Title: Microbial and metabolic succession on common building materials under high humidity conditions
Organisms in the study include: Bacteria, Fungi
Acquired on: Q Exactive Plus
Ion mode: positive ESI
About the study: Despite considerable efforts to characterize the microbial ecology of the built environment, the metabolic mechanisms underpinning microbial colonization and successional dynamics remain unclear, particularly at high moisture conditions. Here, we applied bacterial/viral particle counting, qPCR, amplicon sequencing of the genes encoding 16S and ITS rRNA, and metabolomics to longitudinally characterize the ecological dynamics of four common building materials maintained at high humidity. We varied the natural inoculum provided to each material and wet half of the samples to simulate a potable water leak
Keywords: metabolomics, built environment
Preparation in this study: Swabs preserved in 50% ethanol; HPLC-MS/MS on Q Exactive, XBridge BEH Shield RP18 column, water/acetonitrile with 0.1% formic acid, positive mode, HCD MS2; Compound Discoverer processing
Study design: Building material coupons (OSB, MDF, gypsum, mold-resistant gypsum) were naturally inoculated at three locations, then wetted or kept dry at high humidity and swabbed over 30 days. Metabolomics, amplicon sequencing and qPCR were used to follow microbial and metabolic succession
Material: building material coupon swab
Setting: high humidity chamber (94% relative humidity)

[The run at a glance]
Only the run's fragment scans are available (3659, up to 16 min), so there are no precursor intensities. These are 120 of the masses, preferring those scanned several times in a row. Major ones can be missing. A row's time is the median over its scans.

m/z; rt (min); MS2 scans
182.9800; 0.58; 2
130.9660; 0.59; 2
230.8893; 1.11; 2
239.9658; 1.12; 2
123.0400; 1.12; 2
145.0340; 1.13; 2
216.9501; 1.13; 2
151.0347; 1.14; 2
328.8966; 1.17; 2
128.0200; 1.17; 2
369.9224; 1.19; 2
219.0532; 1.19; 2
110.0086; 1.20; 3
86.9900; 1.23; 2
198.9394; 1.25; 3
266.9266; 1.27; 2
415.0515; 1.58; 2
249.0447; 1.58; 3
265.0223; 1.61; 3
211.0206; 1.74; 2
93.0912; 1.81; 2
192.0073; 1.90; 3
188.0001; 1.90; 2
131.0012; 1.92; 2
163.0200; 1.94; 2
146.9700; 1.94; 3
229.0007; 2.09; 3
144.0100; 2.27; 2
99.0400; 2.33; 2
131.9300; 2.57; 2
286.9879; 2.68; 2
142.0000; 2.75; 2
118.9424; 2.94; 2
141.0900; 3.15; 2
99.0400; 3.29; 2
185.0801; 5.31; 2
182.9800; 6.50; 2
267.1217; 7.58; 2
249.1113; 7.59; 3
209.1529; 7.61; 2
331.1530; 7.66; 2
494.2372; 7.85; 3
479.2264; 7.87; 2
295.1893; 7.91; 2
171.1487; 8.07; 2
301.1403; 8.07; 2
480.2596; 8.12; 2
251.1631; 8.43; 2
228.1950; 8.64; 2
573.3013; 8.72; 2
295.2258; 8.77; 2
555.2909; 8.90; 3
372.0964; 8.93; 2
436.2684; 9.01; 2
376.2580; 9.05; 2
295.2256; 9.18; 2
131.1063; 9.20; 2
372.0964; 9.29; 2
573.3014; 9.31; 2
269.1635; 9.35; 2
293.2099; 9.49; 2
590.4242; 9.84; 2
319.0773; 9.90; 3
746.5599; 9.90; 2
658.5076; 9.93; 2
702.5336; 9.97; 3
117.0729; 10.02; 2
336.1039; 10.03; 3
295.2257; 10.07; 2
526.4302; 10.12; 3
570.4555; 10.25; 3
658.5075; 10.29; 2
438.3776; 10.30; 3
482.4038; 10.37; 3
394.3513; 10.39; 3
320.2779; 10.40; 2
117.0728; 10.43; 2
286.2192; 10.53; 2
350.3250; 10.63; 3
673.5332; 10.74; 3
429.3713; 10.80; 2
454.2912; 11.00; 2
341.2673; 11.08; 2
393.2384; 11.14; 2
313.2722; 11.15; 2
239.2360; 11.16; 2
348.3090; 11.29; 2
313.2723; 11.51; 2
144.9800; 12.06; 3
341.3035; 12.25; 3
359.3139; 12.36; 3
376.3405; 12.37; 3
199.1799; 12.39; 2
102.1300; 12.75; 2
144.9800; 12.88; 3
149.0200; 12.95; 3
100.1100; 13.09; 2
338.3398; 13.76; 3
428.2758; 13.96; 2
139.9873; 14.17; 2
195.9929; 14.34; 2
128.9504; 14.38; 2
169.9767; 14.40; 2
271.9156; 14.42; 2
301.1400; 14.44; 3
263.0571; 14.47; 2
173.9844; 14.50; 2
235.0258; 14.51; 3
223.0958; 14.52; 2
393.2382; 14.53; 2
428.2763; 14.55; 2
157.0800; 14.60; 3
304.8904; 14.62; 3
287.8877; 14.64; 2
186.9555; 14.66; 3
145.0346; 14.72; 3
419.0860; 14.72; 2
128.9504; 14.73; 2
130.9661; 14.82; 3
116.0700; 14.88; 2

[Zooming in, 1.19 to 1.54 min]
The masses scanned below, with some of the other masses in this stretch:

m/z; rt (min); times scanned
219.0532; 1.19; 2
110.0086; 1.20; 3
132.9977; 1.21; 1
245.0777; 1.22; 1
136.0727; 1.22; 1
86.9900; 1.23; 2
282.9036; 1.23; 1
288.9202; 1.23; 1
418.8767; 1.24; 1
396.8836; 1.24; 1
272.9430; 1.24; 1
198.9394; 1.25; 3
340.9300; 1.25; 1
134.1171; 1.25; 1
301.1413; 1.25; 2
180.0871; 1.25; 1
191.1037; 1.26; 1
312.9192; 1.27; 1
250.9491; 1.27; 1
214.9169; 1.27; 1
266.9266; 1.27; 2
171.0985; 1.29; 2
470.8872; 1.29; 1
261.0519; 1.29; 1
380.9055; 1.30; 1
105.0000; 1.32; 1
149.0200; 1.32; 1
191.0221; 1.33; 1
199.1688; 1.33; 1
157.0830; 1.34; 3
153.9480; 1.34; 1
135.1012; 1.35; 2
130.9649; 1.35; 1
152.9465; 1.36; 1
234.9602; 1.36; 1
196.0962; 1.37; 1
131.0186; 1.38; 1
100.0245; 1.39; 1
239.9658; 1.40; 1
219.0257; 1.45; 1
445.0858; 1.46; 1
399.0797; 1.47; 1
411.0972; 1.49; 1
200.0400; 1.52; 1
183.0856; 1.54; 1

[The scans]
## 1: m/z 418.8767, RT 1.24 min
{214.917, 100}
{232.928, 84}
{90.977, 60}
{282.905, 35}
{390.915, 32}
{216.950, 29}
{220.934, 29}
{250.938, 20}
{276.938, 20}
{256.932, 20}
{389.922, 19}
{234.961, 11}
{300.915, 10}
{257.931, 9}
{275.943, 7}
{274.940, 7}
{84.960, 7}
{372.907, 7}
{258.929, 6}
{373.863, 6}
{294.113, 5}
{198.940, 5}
Likely inorganic or metal-containing ion. Estimated probability 0.80.

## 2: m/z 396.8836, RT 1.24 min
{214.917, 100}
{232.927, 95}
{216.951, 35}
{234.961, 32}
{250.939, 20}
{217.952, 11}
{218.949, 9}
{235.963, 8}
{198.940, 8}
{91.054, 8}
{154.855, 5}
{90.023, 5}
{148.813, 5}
Likely inorganic or metal-containing ion. Estimated probability 0.80.

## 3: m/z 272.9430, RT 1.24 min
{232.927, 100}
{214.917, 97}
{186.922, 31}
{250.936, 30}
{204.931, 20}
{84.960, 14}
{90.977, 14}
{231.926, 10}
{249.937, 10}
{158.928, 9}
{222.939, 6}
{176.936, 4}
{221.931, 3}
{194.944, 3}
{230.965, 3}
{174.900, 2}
Likely inorganic or metal-containing ion. Estimated probability 0.80.

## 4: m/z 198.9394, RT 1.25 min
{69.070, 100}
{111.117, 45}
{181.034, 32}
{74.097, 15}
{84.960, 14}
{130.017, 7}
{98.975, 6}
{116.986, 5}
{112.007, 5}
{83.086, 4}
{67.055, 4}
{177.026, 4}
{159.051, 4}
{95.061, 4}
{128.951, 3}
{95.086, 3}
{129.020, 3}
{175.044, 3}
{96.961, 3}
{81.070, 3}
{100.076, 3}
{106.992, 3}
No annotation.

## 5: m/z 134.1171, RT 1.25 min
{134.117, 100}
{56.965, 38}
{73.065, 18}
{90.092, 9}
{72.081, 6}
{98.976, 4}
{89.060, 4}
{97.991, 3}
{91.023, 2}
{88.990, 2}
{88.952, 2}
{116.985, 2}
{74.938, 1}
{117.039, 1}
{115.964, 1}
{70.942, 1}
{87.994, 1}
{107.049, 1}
Best ion formula, uncertain: C6H16NO2+. A better scan would help confirm this.

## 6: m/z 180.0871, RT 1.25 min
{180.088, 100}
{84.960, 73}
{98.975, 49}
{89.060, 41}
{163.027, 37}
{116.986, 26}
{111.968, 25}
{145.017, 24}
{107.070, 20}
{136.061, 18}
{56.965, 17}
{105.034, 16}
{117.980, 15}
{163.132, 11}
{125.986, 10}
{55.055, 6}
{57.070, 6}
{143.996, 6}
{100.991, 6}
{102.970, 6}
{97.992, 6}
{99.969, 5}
Best ion formula, uncertain: C6H14NO5+. A better scan would help confirm this. Some main peaks are unassigned, so the spectrum may be mixed.

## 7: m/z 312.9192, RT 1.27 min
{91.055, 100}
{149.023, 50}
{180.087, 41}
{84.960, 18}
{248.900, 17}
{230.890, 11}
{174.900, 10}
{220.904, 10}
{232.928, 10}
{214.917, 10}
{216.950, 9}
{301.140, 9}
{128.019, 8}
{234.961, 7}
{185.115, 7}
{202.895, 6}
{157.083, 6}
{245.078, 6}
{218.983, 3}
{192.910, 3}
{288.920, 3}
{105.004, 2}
Likely inorganic or metal-containing ion. Estimated probability 0.80.

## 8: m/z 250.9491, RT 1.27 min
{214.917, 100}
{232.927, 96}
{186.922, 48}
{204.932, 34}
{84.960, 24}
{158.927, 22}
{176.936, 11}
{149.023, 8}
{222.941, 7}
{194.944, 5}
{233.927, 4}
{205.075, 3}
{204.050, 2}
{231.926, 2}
Likely inorganic or metal-containing ion. Estimated probability 0.80.

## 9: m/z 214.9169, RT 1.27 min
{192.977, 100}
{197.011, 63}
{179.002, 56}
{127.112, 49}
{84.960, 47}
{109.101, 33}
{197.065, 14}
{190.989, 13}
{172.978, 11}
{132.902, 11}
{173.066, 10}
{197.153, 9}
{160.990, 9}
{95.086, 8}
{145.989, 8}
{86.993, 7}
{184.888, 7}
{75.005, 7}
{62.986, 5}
Not annotated.

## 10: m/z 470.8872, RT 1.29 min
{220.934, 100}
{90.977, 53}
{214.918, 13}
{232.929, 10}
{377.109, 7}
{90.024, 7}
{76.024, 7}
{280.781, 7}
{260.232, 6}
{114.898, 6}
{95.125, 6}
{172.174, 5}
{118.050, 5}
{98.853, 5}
Likely inorganic or metal-containing ion. Estimated probability 0.80.

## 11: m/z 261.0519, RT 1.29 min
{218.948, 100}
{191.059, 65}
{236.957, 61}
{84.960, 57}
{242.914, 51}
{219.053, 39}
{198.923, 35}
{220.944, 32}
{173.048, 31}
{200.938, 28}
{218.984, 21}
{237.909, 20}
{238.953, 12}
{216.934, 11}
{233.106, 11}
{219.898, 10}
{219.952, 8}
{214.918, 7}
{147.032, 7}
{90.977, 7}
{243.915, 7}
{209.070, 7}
Reads as iron adduct ion (FeC8H17N2O4+). Estimated probability 0.70.

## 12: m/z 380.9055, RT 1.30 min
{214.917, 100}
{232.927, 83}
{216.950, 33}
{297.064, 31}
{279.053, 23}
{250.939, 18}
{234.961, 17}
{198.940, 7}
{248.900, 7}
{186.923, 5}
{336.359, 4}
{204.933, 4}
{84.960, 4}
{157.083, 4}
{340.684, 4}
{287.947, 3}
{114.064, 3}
Likely inorganic or metal-containing ion. Estimated probability 0.80.

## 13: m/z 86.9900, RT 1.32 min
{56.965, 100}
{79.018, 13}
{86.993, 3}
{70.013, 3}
Likely inorganic or metal-containing ion. Estimated probability 0.80.

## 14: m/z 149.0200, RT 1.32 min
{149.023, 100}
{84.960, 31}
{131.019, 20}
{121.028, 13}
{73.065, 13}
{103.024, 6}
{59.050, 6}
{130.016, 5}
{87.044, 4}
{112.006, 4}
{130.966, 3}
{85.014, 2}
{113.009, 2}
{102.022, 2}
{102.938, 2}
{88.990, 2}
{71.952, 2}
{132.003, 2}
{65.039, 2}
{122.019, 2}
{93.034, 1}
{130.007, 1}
Small ions: 65.039 C5H5+.

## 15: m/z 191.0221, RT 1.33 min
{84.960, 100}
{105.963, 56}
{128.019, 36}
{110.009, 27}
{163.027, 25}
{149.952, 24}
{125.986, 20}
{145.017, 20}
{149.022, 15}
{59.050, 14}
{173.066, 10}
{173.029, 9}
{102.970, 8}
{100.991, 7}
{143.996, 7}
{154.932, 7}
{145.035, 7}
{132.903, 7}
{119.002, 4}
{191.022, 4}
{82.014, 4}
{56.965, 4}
Reads as calcium adduct ion (CaC5H11O5+). Estimated probability 0.63.

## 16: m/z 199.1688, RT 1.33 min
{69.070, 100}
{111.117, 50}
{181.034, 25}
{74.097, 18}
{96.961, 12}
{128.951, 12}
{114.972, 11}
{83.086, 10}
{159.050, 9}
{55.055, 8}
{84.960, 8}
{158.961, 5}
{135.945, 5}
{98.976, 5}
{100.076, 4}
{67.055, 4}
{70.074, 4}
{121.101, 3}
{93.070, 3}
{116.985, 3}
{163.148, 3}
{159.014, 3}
C12H23O2+; most likely C12H22O2 as [M+H]+. No structure assigned. A better scan would help confirm this. Estimated probability 0.82.
Peaks: m/z 55.055 C4H7+ | m/z 69.070 C5H9+ | m/z 83.086 C6H11+ | m/z 111.117 C8H15+ loss of C4H8O2

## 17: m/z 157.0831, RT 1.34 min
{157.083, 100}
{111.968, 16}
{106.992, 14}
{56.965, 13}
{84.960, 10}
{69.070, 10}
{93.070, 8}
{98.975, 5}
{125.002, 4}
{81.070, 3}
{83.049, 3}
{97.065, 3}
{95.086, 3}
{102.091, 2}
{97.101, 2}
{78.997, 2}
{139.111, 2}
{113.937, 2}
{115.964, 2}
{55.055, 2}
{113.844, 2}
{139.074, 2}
Best ion formula, uncertain: C6H14NaO3+.

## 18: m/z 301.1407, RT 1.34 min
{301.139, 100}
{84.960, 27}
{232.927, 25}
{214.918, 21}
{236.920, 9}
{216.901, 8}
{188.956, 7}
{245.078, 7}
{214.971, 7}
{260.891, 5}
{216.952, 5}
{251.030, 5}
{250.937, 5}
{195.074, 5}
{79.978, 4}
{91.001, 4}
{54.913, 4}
Best ion formula, uncertain: C16H22NaO4+. A better scan would help confirm this.

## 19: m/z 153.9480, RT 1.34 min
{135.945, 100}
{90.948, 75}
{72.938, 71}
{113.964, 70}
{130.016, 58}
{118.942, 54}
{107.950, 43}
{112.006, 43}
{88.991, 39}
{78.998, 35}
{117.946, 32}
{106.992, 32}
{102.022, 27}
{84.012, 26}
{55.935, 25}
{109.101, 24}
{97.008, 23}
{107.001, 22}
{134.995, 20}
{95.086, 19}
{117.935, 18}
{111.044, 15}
Likely inorganic or metal-containing ion. Estimated probability 0.80.

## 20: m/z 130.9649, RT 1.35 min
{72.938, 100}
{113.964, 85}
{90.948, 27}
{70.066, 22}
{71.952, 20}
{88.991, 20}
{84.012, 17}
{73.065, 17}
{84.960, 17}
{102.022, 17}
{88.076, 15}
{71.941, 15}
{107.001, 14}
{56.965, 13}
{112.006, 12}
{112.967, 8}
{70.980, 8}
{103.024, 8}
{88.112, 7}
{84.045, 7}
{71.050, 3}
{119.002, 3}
Precursor loses CH2O2 to 84.960, C2H2O3 to 56.965.

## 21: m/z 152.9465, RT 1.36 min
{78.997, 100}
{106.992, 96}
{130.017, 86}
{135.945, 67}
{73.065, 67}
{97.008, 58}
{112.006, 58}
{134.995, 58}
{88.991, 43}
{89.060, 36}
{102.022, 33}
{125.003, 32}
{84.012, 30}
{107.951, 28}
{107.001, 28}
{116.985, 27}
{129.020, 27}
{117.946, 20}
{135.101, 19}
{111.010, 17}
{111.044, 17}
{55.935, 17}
No confident match or formula.

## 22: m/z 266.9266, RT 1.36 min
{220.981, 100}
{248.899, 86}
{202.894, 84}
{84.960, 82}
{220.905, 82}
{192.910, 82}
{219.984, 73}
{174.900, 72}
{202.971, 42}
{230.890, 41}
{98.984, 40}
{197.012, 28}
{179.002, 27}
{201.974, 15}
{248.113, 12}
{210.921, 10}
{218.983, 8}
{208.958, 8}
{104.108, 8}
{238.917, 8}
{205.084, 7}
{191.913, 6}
Likely inorganic or metal-containing ion. Estimated probability 0.80.

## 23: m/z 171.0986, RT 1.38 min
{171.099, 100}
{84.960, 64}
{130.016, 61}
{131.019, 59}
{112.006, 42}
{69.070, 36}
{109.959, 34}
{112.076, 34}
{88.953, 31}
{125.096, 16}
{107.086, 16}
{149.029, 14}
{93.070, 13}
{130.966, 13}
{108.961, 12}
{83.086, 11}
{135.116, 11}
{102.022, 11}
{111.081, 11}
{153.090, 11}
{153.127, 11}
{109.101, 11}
Best ion formula, uncertain: C7H16NaO3+. Another ion of the same compound would help confirm this. Some main peaks are unassigned, so the spectrum may be mixed.

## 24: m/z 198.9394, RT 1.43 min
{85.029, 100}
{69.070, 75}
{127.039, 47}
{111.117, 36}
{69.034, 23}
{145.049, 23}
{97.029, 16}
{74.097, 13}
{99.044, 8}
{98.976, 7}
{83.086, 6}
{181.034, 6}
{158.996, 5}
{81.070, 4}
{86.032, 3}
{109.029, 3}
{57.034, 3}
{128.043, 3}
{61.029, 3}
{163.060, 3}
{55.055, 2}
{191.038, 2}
No confident match or formula.

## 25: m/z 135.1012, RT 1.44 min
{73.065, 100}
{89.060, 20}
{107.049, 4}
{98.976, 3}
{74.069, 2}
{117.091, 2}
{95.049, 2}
Likely 2-(2-Ethoxyethoxy)ethanol, CCOCCOCCO (C6H14O3, [M+H]+). Estimated probability 0.80. Class: Organooxygen compounds.
Possible structures for C6H14O3 [M+H]+ (probability): 2-(2-Ethoxyethoxy)ethanol, CCOCCOCCO: 80% | other: 20%
Peaks: m/z 73.065 C4H9O+ from *CCOCC | m/z 89.060 C4H9O2+ loss of C2H6O

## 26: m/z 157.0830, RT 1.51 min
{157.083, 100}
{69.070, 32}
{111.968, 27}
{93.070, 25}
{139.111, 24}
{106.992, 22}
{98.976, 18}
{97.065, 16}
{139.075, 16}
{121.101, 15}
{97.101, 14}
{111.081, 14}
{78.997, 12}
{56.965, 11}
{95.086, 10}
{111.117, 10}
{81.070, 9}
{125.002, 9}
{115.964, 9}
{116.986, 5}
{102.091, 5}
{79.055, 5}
Best ion formula, uncertain: C6H14NaO3+. Some main peaks are unassigned, so the spectrum may be mixed.

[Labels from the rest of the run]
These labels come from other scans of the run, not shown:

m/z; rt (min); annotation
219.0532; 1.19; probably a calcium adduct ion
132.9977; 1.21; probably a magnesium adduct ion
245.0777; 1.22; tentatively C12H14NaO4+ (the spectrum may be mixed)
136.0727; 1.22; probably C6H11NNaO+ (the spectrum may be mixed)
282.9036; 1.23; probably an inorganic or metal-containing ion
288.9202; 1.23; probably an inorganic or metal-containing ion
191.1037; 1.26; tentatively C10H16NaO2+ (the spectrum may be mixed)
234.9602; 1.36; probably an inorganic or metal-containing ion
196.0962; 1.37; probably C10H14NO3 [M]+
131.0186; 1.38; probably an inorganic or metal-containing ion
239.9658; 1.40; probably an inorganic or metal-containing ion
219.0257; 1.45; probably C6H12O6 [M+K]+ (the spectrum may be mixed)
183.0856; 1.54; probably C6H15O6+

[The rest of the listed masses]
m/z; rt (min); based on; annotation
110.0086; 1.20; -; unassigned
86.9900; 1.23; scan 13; probably an inorganic or metal-containing ion
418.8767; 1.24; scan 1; probably an inorganic or metal-containing ion
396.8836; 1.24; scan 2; probably an inorganic or metal-containing ion
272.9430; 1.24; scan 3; probably an inorganic or metal-containing ion
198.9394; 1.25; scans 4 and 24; unassigned
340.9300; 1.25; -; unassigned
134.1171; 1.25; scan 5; tentatively C6H16NO2+
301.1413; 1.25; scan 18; tentatively C16H22NaO4+
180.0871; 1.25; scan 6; tentatively C6H14NO5+ (the spectrum may be mixed)
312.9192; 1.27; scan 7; probably an inorganic or metal-containing ion
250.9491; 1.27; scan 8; probably an inorganic or metal-containing ion
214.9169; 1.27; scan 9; unassigned
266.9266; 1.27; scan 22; probably an inorganic or metal-containing ion
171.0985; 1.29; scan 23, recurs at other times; tentatively C7H16NaO3+ (the spectrum may be mixed) (perhaps background, or a peak's tail)
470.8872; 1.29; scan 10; probably an inorganic or metal-containing ion
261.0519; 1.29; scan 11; probably an iron adduct ion
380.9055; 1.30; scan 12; probably an inorganic or metal-containing ion
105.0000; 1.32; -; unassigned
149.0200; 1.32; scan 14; unassigned
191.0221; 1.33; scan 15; probably a calcium adduct ion
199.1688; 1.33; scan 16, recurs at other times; probably C12H22O2 [M+H]+ (perhaps background, or a peak's tail)
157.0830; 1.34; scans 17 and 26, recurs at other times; tentatively C6H14NaO3+ (perhaps background, or a peak's tail)
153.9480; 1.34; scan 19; probably an inorganic or metal-containing ion
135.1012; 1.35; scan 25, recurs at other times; likely 2-(2-Ethoxyethoxy)ethanol, C6H14O3 [M+H]+, usually a lab contaminant (perhaps background, or a peak's tail)
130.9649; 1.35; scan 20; unassigned
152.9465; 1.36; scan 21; unassigned
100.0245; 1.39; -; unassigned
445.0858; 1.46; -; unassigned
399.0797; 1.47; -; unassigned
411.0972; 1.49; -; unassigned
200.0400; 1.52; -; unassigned